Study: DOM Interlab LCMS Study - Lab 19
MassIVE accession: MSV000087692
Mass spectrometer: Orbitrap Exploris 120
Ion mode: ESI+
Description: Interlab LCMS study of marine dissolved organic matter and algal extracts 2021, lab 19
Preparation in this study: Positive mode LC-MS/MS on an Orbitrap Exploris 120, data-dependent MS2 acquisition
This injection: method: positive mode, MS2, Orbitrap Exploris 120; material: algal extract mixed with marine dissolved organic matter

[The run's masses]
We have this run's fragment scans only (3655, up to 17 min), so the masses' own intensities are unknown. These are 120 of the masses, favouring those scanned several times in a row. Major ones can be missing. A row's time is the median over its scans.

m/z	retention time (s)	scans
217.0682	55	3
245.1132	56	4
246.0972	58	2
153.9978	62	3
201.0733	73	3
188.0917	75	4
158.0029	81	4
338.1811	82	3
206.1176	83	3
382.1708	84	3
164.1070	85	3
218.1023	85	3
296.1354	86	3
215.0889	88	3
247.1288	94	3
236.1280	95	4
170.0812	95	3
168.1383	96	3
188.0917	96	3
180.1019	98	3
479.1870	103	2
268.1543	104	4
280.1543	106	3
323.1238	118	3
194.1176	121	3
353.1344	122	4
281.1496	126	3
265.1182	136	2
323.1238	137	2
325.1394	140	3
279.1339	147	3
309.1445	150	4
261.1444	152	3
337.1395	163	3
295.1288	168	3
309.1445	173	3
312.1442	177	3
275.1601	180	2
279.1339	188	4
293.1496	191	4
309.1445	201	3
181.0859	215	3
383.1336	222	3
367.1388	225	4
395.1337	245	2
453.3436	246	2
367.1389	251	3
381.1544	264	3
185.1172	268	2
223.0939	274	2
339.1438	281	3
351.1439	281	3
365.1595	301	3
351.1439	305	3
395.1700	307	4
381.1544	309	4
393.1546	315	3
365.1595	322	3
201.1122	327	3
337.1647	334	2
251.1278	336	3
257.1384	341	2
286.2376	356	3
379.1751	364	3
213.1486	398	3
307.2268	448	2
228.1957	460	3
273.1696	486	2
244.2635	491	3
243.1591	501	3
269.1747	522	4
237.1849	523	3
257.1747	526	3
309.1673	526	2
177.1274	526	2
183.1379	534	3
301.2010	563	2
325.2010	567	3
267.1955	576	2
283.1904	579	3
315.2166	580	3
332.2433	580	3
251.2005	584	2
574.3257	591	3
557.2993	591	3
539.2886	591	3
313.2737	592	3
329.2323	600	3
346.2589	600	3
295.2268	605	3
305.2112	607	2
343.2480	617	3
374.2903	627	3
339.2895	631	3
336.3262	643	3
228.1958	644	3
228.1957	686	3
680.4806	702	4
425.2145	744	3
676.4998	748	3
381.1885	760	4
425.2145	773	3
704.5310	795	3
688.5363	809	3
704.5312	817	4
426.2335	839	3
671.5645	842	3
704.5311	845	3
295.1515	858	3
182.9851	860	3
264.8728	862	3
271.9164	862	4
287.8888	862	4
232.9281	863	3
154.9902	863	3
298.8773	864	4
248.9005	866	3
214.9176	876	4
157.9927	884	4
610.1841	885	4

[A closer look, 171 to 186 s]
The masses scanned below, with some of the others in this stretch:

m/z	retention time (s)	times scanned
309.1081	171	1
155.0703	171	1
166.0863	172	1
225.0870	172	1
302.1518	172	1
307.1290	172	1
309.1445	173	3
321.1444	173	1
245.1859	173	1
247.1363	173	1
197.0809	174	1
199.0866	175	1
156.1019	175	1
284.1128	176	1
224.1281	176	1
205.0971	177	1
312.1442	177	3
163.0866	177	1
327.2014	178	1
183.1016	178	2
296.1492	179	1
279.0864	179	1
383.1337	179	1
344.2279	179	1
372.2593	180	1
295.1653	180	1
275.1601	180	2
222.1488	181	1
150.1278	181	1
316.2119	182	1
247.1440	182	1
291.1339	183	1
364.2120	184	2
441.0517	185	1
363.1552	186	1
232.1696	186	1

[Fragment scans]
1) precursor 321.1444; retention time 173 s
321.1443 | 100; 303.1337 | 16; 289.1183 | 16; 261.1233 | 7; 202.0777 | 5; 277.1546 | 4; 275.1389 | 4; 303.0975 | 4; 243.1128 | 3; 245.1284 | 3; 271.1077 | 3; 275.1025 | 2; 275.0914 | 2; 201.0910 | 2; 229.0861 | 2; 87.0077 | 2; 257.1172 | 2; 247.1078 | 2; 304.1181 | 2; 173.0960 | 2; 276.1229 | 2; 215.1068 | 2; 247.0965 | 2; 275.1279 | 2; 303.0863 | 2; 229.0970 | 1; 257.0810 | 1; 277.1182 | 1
Composition C16H21N2O5+; not identified further.
Assigned peaks: 87.0077 C3H3O3+; 173.0960 C12H13O+; 201.0910 C13H13O2+; 215.1068 C14H15O2+; 229.0861 C14H13O3+; 229.0970 C13H13N2O2+; 243.1128 C14H15N2O2+; 245.1284 C14H17N2O2+; 247.0965 C14H15O4+; 247.1078 C13H15N2O3+; 257.0810 C15H13O4+; 261.1233 C14H17N2O3+; 271.1077 C15H15N2O3+; 275.0914 C15H15O5+; 275.1025 C14H15N2O4+; 275.1389 C15H19N2O3+; 276.1229 C15H18NO4+; 277.1182 C14H17N2O4+; 277.1546 C15H21N2O3+; 289.1183 C15H17N2O4+; 303.1337 C16H19N2O4+; 304.1181 C16H18NO5+; 321.1443 C16H21N2O5+ (precursor)

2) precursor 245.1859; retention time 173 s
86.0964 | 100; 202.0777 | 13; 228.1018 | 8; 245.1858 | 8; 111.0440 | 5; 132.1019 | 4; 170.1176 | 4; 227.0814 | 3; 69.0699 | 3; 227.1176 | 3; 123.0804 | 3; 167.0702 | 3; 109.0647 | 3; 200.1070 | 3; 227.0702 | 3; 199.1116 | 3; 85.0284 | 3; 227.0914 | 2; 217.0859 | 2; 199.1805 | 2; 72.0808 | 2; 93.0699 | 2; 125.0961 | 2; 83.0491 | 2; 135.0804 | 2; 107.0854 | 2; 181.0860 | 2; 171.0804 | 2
Tentatively Leucylleucine, CC(C)CC(N)C(=O)NC(CC(C)C)C(=O)O or a related isomer (C12H24N2O3, [M+H]+). Likely class: Carboxylic acids and derivatives.
Structure candidates for C12H24N2O3 [M+H]+, most likely first: Leucylleucine, CC(C)CC(N)C(=O)NC(CC(C)C)C(=O)O 0.11; H-Leu-Ile-OH, CCC(C)C(NC(=O)C(N)CC(C)C)C(=O)O 0.05; something else 0.84
Assigned peaks: 86.0964 C5H12N+; 111.0440 C6H7O2+; 245.1858 C12H25N2O3+ (precursor)

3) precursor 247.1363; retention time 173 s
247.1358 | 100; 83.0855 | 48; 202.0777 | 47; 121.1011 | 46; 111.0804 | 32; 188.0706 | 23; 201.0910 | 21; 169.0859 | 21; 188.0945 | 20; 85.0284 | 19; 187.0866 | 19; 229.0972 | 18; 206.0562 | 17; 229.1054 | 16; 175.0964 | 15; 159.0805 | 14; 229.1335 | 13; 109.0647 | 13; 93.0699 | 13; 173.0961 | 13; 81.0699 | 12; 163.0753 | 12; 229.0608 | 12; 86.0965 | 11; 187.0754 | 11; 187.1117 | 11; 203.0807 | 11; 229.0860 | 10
By mass alone: 111.0804 C7H11O+, 85.0284 C4H5O2+, 83.0855 C6H11+, 81.0699 C6H9+. Formula: undetermined. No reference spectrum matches.

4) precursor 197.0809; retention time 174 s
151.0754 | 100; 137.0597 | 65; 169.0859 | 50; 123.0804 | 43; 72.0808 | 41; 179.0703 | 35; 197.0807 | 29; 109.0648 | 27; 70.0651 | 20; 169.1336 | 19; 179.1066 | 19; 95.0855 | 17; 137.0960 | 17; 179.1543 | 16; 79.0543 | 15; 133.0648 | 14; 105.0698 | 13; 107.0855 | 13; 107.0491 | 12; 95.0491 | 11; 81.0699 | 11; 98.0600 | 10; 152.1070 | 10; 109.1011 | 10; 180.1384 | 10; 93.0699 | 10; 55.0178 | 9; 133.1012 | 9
Losses from the precursor: H2O to 179.0703, CO to 169.0859, CH2O2 to 151.0754, C2H4O2 to 137.0597. By mass alone: 169.0859 C9H13O3+, 151.0754 C9H11O2+, 137.0597 C8H9O2+, 109.1011 C8H13+, 109.0648 C7H9O+, 107.0855 C8H11+, 107.0491 C7H7O+, 105.0698 C8H9+, 95.0855 C7H11+, 95.0491 C6H7O+, 93.0699 C7H9+, 81.0699 C6H9+, 79.0543 C6H7+, 55.0178 C3H3O+. Formula: undetermined. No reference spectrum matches.

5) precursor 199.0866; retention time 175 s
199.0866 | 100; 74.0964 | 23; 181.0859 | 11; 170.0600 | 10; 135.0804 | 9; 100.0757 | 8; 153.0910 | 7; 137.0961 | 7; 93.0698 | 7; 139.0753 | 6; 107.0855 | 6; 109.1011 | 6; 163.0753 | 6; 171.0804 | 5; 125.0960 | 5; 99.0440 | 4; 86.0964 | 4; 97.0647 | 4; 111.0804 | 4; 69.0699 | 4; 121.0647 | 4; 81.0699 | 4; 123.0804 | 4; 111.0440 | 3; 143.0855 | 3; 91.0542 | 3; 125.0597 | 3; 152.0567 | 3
Tentative composition C12H11N2O+.

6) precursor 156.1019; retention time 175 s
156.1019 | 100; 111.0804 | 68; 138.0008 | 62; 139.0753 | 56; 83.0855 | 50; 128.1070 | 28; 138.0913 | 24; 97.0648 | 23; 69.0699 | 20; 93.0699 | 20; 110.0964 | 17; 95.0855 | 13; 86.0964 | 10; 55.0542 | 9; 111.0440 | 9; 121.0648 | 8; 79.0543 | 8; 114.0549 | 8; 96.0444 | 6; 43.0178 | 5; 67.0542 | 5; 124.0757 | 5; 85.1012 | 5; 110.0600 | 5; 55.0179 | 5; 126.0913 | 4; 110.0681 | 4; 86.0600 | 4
Composition C8H14NO2+; not identified further.
Assigned peaks: 43.0178 C2H3O+; 55.0179 C3H3O+; 55.0542 C4H7+; 67.0542 C5H7+; 69.0699 C5H9+; 79.0543 C6H7+; 83.0855 C6H11+; 85.1012 C6H13+; 86.0600 C4H8NO+; 86.0964 C5H12N+; 93.0699 C7H9+; 95.0855 C7H11+; 96.0444 C5H6NO+; 97.0648 C6H9O+; 110.0600 C6H8NO+; 110.0964 C7H12N+; 111.0440 C6H7O2+; 111.0804 C7H11O+; 114.0549 C5H8NO2+; 121.0648 C8H9O+; 124.0757 C7H10NO+; 126.0913 C7H12NO+; 128.1070 C7H14NO+; 138.0913 C8H12NO+; 139.0753 C8H11O2+; 156.1019 C8H14NO2+ (precursor)

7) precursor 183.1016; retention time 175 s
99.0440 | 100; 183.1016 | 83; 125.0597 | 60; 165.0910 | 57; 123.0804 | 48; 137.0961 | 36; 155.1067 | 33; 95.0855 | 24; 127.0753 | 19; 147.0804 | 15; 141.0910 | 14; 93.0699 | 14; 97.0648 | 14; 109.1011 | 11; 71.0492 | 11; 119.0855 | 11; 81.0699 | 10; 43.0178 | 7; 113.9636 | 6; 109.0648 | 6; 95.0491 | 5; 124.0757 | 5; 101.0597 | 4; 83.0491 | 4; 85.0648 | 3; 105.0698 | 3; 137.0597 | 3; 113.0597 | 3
Composition C10H15O3+; not identified further.
Assigned peaks: 43.0178 C2H3O+; 71.0492 C4H7O+; 81.0699 C6H9+; 93.0699 C7H9+; 95.0491 C6H7O+; 95.0855 C7H11+; 97.0648 C6H9O+; 99.0440 C5H7O2+; 101.0597 C5H9O2+; 109.0648 C7H9O+; 109.1011 C8H13+; 119.0855 C9H11+; 125.0597 C7H9O2+; 127.0753 C7H11O2+; 141.0910 C8H13O2+; 147.0804 C10H11O+; 155.1067 C9H15O2+; 165.0910 C10H13O2+; 183.1016 C10H15O3+ (precursor)

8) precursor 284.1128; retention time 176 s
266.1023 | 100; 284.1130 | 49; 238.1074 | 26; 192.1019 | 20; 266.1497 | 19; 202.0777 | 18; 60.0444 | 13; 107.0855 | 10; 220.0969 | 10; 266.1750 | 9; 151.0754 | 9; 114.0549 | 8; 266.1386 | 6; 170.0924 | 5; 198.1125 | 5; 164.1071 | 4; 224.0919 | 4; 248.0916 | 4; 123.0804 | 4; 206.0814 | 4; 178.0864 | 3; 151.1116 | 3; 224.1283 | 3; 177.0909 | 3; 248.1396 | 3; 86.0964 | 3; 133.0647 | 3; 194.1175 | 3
Composition C13H18NO6+; not identified further.
Assigned peaks: 60.0444 C2H6NO+; 107.0855 C8H11+; 114.0549 C5H8NO2+; 151.0754 C9H11O2+; 164.1071 C10H14NO+; 192.1019 C11H14NO2+; 198.1125 C10H16NO3+; 220.0969 C12H14NO3+; 238.1074 C12H16NO4+; 266.1023 C13H16NO5+; 284.1130 C13H18NO6+ (precursor)

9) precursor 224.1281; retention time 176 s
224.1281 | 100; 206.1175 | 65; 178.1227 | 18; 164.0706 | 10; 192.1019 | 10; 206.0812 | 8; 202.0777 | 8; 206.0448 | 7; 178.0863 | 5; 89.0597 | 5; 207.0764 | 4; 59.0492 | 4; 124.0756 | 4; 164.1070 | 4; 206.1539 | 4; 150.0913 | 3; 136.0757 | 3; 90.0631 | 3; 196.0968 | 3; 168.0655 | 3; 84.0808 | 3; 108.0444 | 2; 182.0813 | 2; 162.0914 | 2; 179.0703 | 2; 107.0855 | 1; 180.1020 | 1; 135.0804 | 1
Composition C12H18NO3+; not identified further.
Assigned peaks: 59.0492 C3H7O+; 84.0808 C5H10N+; 124.0756 C7H10NO+; 136.0757 C8H10NO+; 150.0913 C9H12NO+; 164.0706 C9H10NO2+; 164.1070 C10H14NO+; 168.0655 C8H10NO3+; 178.0863 C10H12NO2+; 178.1227 C11H16NO+; 192.1019 C11H14NO2+; 196.0968 C10H14NO3+; 206.1175 C12H16NO2+; 224.1281 C12H18NO3+ (precursor)

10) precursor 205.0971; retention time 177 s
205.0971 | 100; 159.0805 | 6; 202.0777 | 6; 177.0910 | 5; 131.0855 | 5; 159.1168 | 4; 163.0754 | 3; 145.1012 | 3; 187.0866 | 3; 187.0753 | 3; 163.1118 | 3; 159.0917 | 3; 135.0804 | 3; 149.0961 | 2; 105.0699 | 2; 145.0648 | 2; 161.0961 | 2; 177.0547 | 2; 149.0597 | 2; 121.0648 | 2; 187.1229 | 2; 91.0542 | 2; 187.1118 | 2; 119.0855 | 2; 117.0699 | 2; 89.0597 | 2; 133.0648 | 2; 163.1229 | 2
Tentative composition C11H13N2O2+.
Assigned peaks: 91.0542 C7H7+; 105.0699 C8H9+; 117.0699 C9H9+; 119.0855 C9H11+; 121.0648 C8H9O+; 131.0855 C10H11+; 133.0648 C9H9O+; 135.0804 C9H11O+; 145.0648 C10H9O+; 149.0597 C9H9O2+; 149.0961 C10H13O+; 159.0917 C10H11N2+; 163.0754 C10H11O2+; 187.0866 C11H11N2O+; 205.0971 C11H13N2O2+ (precursor)

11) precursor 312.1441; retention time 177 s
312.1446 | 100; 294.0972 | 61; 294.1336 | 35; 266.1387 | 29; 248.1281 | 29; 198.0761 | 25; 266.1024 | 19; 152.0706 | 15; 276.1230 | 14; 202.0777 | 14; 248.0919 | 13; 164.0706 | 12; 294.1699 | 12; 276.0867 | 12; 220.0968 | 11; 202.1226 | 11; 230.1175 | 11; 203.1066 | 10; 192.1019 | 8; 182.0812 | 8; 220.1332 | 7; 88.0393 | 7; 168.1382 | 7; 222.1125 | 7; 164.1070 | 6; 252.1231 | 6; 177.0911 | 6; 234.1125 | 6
C15H22NO6+; most likely C15H21NO6 as [M+H]+. No structure assigned. This scan alone may not settle the call.
Structure candidates for C15H21NO6 [M+H]+, most likely first: Domoic acid, CC(=CC=CC(C)C(=O)O)C1CNC(C(=O)O)C1CC(=O)O 0.33; something else 0.67
Assigned peaks: 88.0393 C3H6NO2+; 152.0706 C8H10NO2+; 164.0706 C9H10NO2+; 164.1070 C10H14NO+; 168.1382 C10H18NO+; 177.0911 C11H13O2+; 182.0812 C9H12NO3+; 192.1019 C11H14NO2+; 198.0761 C9H12NO4+; 202.1226 C13H16NO+; 203.1066 C13H15O2+; 220.0968 C12H14NO3+; 220.1332 C13H18NO2+; 222.1125 C12H16NO3+; 230.1175 C14H16NO2+; 234.1125 C13H16NO3+; 248.0919 C13H14NO4+; 248.1281 C14H18NO3+; 252.1231 C13H18NO4+; 266.1024 C13H16NO5+; 266.1387 C14H20NO4+; 276.1230 C15H18NO4+; 294.1336 C15H20NO5+; 312.1446 C15H22NO6+ (precursor)

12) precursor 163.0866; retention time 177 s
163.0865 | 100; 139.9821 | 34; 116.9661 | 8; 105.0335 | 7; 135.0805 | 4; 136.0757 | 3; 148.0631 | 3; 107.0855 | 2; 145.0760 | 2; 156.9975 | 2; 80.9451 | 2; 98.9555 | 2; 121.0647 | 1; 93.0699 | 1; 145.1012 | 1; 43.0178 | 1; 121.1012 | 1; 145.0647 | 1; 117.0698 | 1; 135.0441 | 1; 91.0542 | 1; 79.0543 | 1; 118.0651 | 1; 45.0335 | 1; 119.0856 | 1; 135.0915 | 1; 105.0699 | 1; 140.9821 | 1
Tentative composition C9H11N2O+.

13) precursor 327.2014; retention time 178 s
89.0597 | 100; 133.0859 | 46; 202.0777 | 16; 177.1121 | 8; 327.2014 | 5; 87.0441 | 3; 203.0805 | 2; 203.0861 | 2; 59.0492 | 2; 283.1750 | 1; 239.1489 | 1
[M+H]+ of C14H30O8: heptaethylene glycol, OCCOCCOCCOCCOCCOCCOCCO. Likely class: Organooxygen compounds.
Structure candidates for C14H30O8 [M+H]+, most likely first: heptaethylene glycol, OCCOCCOCCOCCOCCOCCOCCO 0.97; something else 0.03
Assigned peaks: 89.0597 C4H9O2+ from *CCOCCO; 133.0859 C6H13O3+ from *CCOCCOCCO; 177.1121 C8H17O4+ from *CCOCCOCCOCCO; 327.2014 C14H31O8+ (precursor)

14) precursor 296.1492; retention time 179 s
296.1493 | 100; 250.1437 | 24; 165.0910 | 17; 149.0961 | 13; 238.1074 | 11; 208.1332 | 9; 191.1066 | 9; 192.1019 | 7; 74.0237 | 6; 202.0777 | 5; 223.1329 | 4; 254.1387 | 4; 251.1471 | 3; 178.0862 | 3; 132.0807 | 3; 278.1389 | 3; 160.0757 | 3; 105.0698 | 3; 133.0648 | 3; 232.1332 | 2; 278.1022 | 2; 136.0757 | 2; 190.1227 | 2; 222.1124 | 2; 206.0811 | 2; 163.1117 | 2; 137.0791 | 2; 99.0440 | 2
C15H22NO5+; most likely C15H21NO5 as [M+H]+. No structure assigned.
Assigned peaks: 74.0237 C2H4NO2+; 99.0440 C5H7O2+; 105.0698 C8H9+; 132.0807 C9H10N+; 133.0648 C9H9O+; 136.0757 C8H10NO+; 149.0961 C10H13O+; 160.0757 C10H10NO+; 163.1117 C11H15O+; 165.0910 C10H13O2+; 178.0862 C10H12NO2+; 190.1227 C12H16NO+; 191.1066 C12H15O2+; 192.1019 C11H14NO2+; 206.0811 C11H12NO3+; 208.1332 C12H18NO2+; 222.1124 C12H16NO3+; 223.1329 C13H19O3+; 232.1332 C14H18NO2+; 238.1074 C12H16NO4+; 250.1437 C14H20NO3+; 254.1387 C13H20NO4+; 278.1389 C15H20NO4+; 296.1493 C15H22NO5+ (precursor)

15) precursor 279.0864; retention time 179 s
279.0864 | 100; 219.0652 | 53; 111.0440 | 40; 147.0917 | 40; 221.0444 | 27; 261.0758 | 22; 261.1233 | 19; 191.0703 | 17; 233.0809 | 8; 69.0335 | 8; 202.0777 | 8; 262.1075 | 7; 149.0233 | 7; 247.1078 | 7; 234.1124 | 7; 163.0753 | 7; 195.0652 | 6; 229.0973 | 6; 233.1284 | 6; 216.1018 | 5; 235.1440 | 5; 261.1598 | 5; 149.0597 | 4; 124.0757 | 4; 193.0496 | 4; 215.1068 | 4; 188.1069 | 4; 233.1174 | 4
Tentative composition C14H15O6+.
Assigned peaks: 69.0335 C4H5O+; 111.0440 C6H7O2+; 149.0233 C8H5O3+; 149.0597 C9H9O2+; 163.0753 C10H11O2+; 191.0703 C11H11O3+; 193.0496 C10H9O4+; 195.0652 C10H11O4+; 219.0652 C12H11O4+; 221.0444 C11H9O5+; 233.0809 C13H13O4+; 261.0758 C14H13O5+; 279.0864 C14H15O6+ (precursor)

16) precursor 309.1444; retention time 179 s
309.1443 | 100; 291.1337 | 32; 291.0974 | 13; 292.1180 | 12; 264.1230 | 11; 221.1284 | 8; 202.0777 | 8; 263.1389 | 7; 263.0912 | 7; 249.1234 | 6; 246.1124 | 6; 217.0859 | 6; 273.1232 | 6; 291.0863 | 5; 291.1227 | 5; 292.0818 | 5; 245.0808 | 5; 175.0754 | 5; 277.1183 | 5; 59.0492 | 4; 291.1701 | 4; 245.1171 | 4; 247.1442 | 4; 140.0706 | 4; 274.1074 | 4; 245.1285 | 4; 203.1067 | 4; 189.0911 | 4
Composition C15H21N2O5+; not identified further.
Assigned peaks: 59.0492 C3H7O+; 140.0706 C7H10NO2+; 175.0754 C11H11O2+; 189.0911 C12H13O2+; 203.1067 C13H15O2+; 217.0859 C13H13O3+; 221.1284 C12H17N2O2+; 245.0808 C14H13O4+; 245.1285 C14H17N2O2+; 246.1124 C14H16NO3+; 247.1442 C14H19N2O2+; 249.1234 C13H17N2O3+; 263.0912 C14H15O5+; 263.1389 C14H19N2O3+; 264.1230 C14H18NO4+; 273.1232 C15H17N2O3+; 274.1074 C15H16NO4+; 277.1183 C14H17N2O4+; 291.1337 C15H19N2O4+; 292.1180 C15H18NO5+; 309.1443 C15H21N2O5+ (precursor)

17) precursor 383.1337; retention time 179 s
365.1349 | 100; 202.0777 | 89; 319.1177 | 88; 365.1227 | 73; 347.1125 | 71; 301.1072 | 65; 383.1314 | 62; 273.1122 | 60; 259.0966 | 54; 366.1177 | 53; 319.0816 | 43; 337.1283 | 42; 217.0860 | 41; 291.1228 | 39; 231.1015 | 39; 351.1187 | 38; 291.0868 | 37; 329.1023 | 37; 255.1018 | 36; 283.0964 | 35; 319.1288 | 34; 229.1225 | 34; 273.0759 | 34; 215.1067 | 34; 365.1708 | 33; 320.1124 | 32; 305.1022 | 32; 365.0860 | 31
C18H23O9+; most likely C18H22O9 as [M+H]+. No structure assigned.
Assigned peaks: 215.1067 C14H15O2+; 217.0860 C13H13O3+; 229.1225 C15H17O2+; 231.1015 C14H15O3+; 255.1018 C16H15O3+; 259.0966 C15H15O4+; 273.0759 C15H13O5+; 273.1122 C16H17O4+; 283.0964 C17H15O4+; 291.0868 C15H15O6+; 291.1228 C16H19O5+; 301.1072 C17H17O5+; 305.1022 C16H17O6+; 319.0816 C16H15O7+; 319.1177 C17H19O6+; 329.1023 C18H17O6+; 337.1283 C17H21O7+; 347.1125 C18H19O7+; 365.1227 C18H21O8+; 383.1314 C18H23O9+ (precursor)

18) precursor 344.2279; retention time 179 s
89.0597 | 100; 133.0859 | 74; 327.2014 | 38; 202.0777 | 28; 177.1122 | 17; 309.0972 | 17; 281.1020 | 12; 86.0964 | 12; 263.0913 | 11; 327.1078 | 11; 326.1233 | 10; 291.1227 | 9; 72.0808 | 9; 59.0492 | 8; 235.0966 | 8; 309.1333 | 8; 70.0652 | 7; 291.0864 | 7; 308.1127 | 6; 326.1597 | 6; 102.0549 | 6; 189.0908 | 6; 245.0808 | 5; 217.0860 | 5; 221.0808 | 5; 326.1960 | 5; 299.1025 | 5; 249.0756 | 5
Elutes with scan 13, and the two masses fit one molecule, C14H30O8, as [M+H]+ there and [M+NH4]+ here. [M+NH4]+ of C14H30O8; probably heptaethylene glycol, OCCOCCOCCOCCOCCOCCOCCO or a near isomer.
Structure candidates for C14H30O8 [M+NH4]+, most likely first: heptaethylene glycol, OCCOCCOCCOCCOCCOCCOCCO 0.14; something else 0.86
Assigned peaks: 59.0492 C3H7O+; 89.0597 C4H9O2+; 133.0859 C6H13O3+; 177.1122 C8H17O4+; 189.0908 C12H13O2+; 327.2014 C14H31O8+

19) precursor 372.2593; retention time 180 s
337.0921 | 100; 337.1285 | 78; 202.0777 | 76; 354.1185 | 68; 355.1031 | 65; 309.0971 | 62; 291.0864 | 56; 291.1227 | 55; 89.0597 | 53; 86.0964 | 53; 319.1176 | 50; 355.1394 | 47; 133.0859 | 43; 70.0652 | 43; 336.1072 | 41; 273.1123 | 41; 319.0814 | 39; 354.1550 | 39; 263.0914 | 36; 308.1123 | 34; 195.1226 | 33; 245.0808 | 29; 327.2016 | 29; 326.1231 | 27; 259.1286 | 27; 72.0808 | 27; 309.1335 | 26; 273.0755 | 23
Composition C16H38NO8+; not identified further. This scan alone may not settle the call.

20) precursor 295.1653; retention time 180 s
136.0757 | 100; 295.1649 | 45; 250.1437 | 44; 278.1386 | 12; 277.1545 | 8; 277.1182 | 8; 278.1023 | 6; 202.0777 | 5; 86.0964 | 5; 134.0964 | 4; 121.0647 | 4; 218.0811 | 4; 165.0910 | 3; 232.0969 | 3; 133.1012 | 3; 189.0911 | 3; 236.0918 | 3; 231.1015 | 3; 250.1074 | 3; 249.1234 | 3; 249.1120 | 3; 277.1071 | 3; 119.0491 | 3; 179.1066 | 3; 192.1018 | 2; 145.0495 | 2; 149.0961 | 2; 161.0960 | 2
C15H23N2O4+; most likely C15H22N2O4 as [M+H]+. No structure assigned.
Assigned peaks: 86.0964 C5H12N+; 136.0757 C8H10NO+; 250.1437 C14H20NO3+; 277.1545 C15H21N2O3+; 278.1386 C15H20NO4+; 295.1649 C15H23N2O4+ (precursor)

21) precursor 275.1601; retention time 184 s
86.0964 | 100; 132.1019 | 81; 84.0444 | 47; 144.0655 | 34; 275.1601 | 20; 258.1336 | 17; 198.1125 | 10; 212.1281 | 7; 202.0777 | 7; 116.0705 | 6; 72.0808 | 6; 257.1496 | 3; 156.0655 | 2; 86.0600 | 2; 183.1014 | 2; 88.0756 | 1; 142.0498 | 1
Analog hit: gamma-Glutamylleucine | CC(C)CC(N=C(O)CCC(N)C(=O)O)C(=O)O | [M+H]+ | delta +14.0157 | +CH2. That gives C12H22N2O5 ([M+H]+). Probably one more CH2 (methylated form or homolog); the site is not known.
Assigned peaks: 84.0444 C4H6NO+; 86.0600 C4H8NO+; 86.0964 C5H12N+; 116.0705 C5H10NO2+; 132.1019 C6H14NO2+; 142.0498 C6H8NO3+; 144.0655 C6H10NO3+; 156.0655 C7H10NO3+; 183.1014 C10H15O3+; 198.1125 C10H16NO3+; 212.1281 C11H18NO3+; 257.1496 C12H21N2O4+; 258.1336 C12H20NO5+; 275.1601 C12H23N2O5+ (precursor)

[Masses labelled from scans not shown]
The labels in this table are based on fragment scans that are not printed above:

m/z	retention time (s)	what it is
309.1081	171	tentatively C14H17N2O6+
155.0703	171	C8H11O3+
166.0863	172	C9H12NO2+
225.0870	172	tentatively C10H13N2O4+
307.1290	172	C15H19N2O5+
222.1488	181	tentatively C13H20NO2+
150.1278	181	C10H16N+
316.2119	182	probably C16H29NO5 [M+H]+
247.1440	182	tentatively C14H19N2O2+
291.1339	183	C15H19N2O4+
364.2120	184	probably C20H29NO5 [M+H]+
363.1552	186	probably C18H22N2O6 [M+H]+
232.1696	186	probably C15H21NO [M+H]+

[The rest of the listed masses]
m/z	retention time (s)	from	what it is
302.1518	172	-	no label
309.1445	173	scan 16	C15H21N2O5+
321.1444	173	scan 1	C16H21N2O5+
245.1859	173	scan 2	tentatively Leucylleucine or an isomer, C12H24N2O3 [M+H]+
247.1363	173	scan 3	no label
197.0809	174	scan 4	no label
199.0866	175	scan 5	tentatively C12H11N2O+
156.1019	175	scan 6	C8H14NO2+
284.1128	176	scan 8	C13H18NO6+
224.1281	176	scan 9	C12H18NO3+
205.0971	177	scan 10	tentatively C11H13N2O2+
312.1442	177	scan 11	probably C15H21NO6 [M+H]+
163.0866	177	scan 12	tentatively C9H11N2O+
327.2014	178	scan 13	heptaethylene glycol, C14H30O8 [M+H]+, usually a lab contaminant
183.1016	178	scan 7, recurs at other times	C10H15O3+ (perhaps background, or a peak's tail)
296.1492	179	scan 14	probably C15H21NO5 [M+H]+
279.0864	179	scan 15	tentatively C14H15O6+
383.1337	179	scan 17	probably C18H22O9 [M+H]+
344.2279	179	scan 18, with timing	probably [M+NH4]+ of the molecule that gives 327.2014 (heptaethylene glycol), usually a lab contaminant
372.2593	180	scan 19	probably C16H38NO8+, in a PEG-type series, so probably a contaminant
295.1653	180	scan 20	probably C15H22N2O4 [M+H]+
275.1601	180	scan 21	probably C12H22N2O5 [M+H]+
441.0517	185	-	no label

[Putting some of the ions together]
- At 178 s, 2 masses probably come from one molecule, heptaethylene glycol (C14H30O8), usually a lab contaminant: 327.2014 [M+H]+ and 344.2279 [M+NH4]+.